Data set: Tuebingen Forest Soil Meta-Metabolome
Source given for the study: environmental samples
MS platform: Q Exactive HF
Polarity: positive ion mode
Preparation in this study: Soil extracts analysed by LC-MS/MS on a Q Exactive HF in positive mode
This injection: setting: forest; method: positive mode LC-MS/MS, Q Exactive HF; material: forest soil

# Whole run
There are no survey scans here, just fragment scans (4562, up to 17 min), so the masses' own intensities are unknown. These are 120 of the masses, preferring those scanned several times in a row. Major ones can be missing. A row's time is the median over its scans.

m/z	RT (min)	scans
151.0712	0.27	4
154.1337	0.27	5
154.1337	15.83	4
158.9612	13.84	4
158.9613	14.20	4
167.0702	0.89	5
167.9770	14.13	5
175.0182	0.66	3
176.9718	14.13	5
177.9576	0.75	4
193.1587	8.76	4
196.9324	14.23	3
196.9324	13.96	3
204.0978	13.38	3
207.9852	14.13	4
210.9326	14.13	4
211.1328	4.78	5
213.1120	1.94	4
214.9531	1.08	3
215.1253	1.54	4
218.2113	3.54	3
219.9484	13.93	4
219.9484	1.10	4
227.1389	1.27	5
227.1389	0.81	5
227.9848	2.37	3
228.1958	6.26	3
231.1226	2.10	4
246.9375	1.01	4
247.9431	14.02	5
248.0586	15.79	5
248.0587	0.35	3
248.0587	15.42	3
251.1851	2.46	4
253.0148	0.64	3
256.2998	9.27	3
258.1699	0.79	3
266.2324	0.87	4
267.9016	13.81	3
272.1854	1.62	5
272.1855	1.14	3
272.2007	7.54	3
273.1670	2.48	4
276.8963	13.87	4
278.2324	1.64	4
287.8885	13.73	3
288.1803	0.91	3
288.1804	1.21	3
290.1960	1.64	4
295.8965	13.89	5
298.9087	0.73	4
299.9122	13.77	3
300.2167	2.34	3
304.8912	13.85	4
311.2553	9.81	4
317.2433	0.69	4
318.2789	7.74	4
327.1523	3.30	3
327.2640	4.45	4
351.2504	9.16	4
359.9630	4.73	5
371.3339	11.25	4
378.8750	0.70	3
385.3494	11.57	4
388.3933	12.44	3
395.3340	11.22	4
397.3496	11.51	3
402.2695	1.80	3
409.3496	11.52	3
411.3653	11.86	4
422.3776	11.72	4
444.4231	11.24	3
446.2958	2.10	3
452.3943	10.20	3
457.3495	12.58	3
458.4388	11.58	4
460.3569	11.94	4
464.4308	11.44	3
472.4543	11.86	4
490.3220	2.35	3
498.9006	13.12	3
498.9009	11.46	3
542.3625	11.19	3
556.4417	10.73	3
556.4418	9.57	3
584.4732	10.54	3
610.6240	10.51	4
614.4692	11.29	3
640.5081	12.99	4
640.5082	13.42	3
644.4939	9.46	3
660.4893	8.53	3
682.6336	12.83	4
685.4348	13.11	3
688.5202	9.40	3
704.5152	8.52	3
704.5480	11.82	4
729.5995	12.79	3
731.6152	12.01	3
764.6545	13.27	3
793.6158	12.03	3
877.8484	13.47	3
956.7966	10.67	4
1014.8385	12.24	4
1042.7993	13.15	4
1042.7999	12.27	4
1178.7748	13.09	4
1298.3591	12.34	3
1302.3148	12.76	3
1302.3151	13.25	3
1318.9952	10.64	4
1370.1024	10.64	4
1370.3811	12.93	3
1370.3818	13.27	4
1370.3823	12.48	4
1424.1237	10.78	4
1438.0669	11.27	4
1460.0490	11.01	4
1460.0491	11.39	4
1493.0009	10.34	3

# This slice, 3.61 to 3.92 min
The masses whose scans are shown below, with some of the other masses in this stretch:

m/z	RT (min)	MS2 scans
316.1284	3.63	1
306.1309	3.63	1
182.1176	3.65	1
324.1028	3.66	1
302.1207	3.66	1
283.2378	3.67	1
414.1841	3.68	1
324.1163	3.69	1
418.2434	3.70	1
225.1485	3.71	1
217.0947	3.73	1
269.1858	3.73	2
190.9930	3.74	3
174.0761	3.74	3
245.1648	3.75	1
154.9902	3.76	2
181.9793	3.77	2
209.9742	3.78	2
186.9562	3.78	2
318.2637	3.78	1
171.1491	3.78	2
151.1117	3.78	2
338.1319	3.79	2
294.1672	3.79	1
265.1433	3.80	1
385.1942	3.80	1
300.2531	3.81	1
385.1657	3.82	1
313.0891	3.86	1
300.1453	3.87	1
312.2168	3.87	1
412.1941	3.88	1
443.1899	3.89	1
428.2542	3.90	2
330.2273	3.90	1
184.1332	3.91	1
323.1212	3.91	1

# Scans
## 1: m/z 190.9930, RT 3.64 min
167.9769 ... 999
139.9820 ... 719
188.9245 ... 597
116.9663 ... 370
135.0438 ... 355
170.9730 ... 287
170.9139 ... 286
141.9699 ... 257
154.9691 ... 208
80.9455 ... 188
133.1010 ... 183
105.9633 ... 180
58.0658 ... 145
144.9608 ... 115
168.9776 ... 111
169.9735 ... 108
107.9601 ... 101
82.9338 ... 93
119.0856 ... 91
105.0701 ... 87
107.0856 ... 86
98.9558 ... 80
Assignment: Likely inorganic or metal-containing ion. Estimated probability 0.80.

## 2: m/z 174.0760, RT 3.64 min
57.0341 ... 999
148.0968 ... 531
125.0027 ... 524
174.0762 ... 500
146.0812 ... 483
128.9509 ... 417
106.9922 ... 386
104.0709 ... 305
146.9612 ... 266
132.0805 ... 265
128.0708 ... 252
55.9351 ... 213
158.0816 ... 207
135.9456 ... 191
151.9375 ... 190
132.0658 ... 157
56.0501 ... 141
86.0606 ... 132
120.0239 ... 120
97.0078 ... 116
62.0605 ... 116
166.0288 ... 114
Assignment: Tentative composition C7H12NO4+.

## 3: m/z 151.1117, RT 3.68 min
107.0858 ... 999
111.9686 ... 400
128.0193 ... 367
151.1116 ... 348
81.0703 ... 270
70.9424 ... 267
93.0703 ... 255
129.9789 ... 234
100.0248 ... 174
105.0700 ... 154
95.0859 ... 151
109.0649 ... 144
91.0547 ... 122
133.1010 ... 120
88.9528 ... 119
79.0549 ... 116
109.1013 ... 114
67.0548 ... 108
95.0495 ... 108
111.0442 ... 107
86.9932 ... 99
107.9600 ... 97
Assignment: Ion formula C10H15O+; adduct and structure open. Estimated probability 1.00.
Peak formulas, by exact mass:
  67.0548: C5H7+
  79.0549: C6H7+
  81.0703: C6H9+
  91.0547: C7H7+
  93.0703: C7H9+
  95.0495: C6H7O+
  95.0859: C7H11+
  105.0700: C8H9+
  107.0858: C8H11+
  109.0649: C7H9O+
  109.1013: C8H13+
  133.1010: C10H13+
  151.1116: precursor

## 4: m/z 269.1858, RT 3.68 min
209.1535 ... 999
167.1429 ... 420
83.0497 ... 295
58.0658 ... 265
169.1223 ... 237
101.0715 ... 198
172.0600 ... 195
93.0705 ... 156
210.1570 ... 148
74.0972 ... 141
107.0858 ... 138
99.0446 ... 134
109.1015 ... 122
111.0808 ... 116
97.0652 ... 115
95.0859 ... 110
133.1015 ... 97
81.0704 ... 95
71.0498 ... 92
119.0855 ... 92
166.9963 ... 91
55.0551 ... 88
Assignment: Low-mass fragments fit 133.1015 C10H13+, 119.0855 C9H11+, 111.0808 C7H11O+, 109.1015 C8H13+, 107.0858 C8H11+, 101.0715 C4H9N2O+, 99.0446 C5H7O2+, 97.0652 C6H9O+, 95.0859 C7H11+, 93.0705 C7H9+, 83.0497 C5H7O+, 81.0704 C6H9+, 71.0498 C4H7O+. Formula: undetermined. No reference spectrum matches.

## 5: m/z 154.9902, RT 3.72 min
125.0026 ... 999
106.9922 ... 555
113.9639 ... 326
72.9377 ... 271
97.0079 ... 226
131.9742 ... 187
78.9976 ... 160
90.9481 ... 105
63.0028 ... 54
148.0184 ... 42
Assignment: Probably not a sample metabolite as such: iron adduct ion, FeC4H7N2O+. This scan alone may not settle the call. Estimated probability 0.89.

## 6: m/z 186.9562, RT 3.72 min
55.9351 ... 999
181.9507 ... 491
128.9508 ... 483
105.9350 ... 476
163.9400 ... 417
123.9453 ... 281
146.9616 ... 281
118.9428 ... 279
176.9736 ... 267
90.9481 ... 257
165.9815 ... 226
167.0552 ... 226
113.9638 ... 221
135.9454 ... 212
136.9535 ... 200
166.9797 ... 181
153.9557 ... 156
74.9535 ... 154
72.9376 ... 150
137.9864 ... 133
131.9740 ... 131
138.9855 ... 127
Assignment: Likely inorganic or metal-containing ion. Estimated probability 0.80.

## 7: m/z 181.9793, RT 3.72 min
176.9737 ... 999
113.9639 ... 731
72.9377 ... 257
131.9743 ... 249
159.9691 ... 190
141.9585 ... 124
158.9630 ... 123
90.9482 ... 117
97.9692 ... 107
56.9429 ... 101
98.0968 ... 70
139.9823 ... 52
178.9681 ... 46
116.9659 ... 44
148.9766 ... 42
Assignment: Likely inorganic or metal-containing ion. Estimated probability 0.80.

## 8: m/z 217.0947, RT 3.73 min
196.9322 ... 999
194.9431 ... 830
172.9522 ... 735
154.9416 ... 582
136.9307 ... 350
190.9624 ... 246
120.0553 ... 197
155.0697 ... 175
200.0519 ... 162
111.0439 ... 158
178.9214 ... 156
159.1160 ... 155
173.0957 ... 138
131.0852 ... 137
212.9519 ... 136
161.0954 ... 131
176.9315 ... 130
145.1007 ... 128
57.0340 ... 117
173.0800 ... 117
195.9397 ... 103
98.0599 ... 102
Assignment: Low-mass fragments fit 111.0439 C6H7O2+, 98.0599 C5H8NO+, 57.0340 C3H5O+. Formula: undetermined. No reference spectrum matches.

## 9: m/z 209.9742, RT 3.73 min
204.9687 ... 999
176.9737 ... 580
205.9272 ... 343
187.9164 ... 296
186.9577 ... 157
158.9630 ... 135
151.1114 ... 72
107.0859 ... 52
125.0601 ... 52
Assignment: Formula: undetermined. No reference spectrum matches.

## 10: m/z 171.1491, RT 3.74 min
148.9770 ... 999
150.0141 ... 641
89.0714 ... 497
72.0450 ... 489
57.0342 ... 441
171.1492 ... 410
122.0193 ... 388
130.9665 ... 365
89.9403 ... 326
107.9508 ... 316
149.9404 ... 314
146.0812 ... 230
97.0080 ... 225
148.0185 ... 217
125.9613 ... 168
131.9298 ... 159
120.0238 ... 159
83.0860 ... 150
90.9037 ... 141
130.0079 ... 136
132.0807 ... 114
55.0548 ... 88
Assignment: Ion formula C9H19N2O+; adduct and structure open. Some main peaks are unassigned, so the spectrum may be mixed.

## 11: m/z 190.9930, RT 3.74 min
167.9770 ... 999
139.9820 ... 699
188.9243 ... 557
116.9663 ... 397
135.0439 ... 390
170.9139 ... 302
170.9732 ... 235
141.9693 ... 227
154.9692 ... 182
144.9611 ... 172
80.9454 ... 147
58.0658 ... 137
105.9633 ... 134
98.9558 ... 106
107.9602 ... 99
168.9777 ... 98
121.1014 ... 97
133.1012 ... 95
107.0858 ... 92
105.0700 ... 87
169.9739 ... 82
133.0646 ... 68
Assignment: Likely inorganic or metal-containing ion. Estimated probability 0.80.

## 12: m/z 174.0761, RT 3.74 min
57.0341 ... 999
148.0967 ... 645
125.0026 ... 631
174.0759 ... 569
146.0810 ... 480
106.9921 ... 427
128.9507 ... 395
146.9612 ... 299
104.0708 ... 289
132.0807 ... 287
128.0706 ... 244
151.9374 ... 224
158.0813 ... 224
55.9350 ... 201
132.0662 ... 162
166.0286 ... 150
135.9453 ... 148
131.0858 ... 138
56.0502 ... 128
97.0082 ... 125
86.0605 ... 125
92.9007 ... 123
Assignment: Tentative composition C7H12NO4+.

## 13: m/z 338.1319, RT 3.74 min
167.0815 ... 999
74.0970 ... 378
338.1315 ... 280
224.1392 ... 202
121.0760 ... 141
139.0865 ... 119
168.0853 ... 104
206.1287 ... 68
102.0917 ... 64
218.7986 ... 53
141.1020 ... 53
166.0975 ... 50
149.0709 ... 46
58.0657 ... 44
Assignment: Low-mass fragments fit 166.0975 C8H12N3O+, 139.0865 C7H11N2O+, 121.0760 C7H9N2+, 102.0917 C5H12NO+, 74.0970 C4H12N+. Formula: undetermined. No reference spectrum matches.

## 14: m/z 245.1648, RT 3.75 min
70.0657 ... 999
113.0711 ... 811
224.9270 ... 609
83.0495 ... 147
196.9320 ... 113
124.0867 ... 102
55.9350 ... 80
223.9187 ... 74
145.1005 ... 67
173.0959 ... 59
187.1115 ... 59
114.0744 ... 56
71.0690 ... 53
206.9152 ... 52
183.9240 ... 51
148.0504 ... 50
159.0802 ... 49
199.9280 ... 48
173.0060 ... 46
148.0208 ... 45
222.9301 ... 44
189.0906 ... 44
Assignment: Tentative composition C15H21N2O+. Estimated probability 0.58.
Peak formulas, by exact mass:
  70.0657: C4H8N+
  83.0495: C5H7O+
  113.0711: C5H9N2O+
  159.0802: C11H11O+
  173.0959: C12H13O+
  187.1115: C13H15O+

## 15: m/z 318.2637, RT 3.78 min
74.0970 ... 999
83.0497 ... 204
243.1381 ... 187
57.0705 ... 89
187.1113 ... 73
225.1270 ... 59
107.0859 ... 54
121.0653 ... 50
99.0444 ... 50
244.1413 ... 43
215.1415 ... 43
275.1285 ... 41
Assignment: Tentative composition C17H36NO4+. Another ion of the same compound would help confirm this. Estimated probability 0.75.
Peak formulas, by exact mass:
  57.0705: C4H9+
  74.0970: C4H12N+
  83.0497: C5H7O+
  99.0444: C5H7O2+
  107.0859: C8H11+
  121.0653: C8H9O+

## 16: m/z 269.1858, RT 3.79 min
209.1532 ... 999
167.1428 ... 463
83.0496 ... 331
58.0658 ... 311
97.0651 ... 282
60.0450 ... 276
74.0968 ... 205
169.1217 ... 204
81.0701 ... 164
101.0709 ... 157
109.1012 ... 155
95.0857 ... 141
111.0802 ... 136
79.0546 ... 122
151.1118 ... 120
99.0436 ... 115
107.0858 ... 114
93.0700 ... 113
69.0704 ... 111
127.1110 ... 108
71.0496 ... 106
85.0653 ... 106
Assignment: Tentative composition C14H25N2O3+. Another ion of the same compound would help confirm this. Estimated probability 0.74.
Peak formulas, by exact mass:
  58.0658: C3H8N+
  60.0450: C2H6NO+
  69.0704: C5H9+
  71.0496: C4H7O+
  74.0968: C4H12N+
  79.0546: C6H7+
  81.0701: C6H9+
  83.0496: C5H7O+
  85.0653: C5H9O+
  93.0700: C7H9+
  95.0857: C7H11+
  97.0651: C6H9O+
  99.0436: C5H7O2+
  101.0709: C4H9N2O+
  107.0858: C8H11+
  109.1012: C8H13+
  111.0802: C7H11O+
  151.1118: C10H15O+
  167.1428: C11H19O+
  209.1532: C13H21O2+

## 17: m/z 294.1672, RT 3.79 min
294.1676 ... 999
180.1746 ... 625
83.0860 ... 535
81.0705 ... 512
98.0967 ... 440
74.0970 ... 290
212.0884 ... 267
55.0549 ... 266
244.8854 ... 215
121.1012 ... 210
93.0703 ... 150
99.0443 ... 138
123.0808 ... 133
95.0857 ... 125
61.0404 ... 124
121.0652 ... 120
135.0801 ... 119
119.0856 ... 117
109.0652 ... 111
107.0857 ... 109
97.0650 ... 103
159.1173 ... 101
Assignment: Low-mass fragments fit 123.0808 C8H11O+, 121.1012 C9H13+, 109.0652 C7H9O+, 107.0857 C8H11+, 99.0443 C5H7O2+, 98.0967 C6H12N+, 97.0650 C6H9O+, 95.0857 C7H11+, 93.0703 C7H9+, 83.0860 C6H11+, 81.0705 C6H9+, 74.0970 C4H12N+. Formula: undetermined. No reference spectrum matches.

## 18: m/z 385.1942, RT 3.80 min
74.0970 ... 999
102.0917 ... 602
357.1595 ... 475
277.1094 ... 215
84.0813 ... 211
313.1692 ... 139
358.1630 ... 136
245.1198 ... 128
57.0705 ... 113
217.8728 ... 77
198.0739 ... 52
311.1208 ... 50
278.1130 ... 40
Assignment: Low-mass fragments fit 102.0917 C5H12NO+, 84.0813 C5H10N+, 74.0970 C4H12N+, 57.0705 C4H9+. Commonly read as 84.0813 (lysine or pipecolate immonium), though other structures fit. Formula: undetermined. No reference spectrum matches.

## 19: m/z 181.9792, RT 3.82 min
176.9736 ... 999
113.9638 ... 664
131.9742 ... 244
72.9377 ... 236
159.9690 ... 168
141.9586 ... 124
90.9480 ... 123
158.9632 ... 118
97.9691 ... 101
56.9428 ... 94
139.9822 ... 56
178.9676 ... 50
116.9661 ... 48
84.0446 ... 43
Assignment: Likely inorganic or metal-containing ion. Estimated probability 0.80.

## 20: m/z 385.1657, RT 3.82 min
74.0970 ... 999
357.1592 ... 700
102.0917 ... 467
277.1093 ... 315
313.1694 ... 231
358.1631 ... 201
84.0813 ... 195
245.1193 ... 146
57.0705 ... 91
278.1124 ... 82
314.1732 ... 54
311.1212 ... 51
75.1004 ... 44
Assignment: Low-mass fragments fit 102.0917 C5H12NO+, 84.0813 C5H10N+, 74.0970 C4H12N+. Commonly read as 84.0813 (lysine or pipecolate immonium), though other structures fit. Formula: undetermined. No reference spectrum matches.

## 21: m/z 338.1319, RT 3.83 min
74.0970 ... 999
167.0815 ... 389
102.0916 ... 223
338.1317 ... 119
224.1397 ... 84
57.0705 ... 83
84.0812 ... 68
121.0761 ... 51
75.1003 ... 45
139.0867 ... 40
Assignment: Low-mass fragments fit 121.0761 C7H9N2+, 102.0916 C5H12NO+, 84.0812 C5H10N+, 74.0970 C4H12N+, 57.0705 C4H9+. Formula: undetermined. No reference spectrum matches.

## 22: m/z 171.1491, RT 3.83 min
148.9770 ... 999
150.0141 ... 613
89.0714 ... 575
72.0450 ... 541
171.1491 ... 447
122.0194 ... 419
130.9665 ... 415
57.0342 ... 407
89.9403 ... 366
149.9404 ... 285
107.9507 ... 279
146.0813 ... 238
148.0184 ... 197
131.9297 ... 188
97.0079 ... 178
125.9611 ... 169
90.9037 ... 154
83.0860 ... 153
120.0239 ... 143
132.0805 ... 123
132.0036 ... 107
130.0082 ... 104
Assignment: Ion formula C9H19N2O+; adduct and structure open. Some main peaks are unassigned, so the spectrum may be mixed.

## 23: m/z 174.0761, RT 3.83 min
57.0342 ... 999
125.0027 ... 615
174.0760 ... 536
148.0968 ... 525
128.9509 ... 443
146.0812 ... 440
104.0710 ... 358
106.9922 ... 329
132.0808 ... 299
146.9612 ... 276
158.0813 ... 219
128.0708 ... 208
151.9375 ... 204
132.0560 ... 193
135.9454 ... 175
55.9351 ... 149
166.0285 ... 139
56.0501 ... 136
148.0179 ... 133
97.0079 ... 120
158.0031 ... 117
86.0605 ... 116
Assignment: Tentative composition C7H12NO4+.

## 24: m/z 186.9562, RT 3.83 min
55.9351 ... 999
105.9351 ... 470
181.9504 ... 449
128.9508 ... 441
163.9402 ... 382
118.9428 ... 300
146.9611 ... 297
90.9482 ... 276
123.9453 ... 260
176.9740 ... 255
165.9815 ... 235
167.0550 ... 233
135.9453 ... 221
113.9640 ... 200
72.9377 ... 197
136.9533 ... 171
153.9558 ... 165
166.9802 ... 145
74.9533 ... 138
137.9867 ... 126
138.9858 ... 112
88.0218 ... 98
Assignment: Likely inorganic or metal-containing ion. Estimated probability 0.80.

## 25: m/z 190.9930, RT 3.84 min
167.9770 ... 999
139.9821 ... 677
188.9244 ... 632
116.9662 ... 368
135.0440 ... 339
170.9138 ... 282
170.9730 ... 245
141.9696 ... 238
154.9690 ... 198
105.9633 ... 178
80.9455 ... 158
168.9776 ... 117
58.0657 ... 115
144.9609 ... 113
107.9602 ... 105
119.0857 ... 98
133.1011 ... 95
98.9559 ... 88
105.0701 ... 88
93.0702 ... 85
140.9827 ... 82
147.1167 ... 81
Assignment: Likely inorganic or metal-containing ion. Estimated probability 0.80.

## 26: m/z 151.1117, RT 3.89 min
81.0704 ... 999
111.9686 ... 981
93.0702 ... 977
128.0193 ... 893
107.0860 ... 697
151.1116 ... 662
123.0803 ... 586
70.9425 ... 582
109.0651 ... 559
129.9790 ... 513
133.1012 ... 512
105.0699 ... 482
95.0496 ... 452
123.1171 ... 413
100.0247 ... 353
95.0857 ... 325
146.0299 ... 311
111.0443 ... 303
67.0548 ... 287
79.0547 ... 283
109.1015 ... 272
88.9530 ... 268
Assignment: Ion formula C10H15O+; adduct and structure open. Estimated probability 1.00.
Peak formulas, by exact mass:
  67.0548: C5H7+
  79.0547: C6H7+
  81.0704: C6H9+
  93.0702: C7H9+
  95.0496: C6H7O+
  95.0857: C7H11+
  105.0699: C8H9+
  107.0860: C8H11+
  109.0651: C7H9O+
  109.1015: C8H13+
  123.0803: C8H11O+
  123.1171: C9H15+
  133.1012: C10H13+
  151.1116: precursor

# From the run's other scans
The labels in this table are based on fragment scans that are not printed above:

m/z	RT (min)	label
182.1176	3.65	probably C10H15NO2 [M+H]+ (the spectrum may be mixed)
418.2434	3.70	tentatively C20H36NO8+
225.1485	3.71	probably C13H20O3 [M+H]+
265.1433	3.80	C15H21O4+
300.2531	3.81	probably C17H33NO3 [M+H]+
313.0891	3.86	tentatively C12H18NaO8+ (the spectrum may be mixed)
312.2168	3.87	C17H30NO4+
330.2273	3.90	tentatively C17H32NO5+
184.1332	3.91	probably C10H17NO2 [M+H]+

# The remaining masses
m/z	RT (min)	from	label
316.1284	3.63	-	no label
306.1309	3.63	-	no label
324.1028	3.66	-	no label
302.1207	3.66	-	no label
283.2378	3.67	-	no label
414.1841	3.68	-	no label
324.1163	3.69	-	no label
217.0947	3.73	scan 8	no label
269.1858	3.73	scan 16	tentatively C14H25N2O3+
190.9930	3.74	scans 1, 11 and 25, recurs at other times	probably an inorganic or metal-containing ion (perhaps background, or a peak's tail)
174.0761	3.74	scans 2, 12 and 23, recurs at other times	tentatively C7H12NO4+ (perhaps background, or a peak's tail)
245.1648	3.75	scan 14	tentatively C15H21N2O+
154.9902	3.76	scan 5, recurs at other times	probably an iron adduct ion (perhaps background, or a peak's tail)
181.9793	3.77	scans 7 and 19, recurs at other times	probably an inorganic or metal-containing ion (perhaps background, or a peak's tail)
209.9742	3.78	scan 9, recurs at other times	no label (perhaps background, or a peak's tail)
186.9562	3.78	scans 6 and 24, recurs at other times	probably an inorganic or metal-containing ion (perhaps background, or a peak's tail)
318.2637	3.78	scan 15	tentatively C17H36NO4+
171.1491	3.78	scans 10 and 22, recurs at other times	probably C9H19N2O+ (the spectrum may be mixed) (perhaps background, or a peak's tail)
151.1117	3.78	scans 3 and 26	C10H15O+
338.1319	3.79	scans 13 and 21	no label
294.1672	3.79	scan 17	no label
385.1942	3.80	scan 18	no label
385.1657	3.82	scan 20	no label
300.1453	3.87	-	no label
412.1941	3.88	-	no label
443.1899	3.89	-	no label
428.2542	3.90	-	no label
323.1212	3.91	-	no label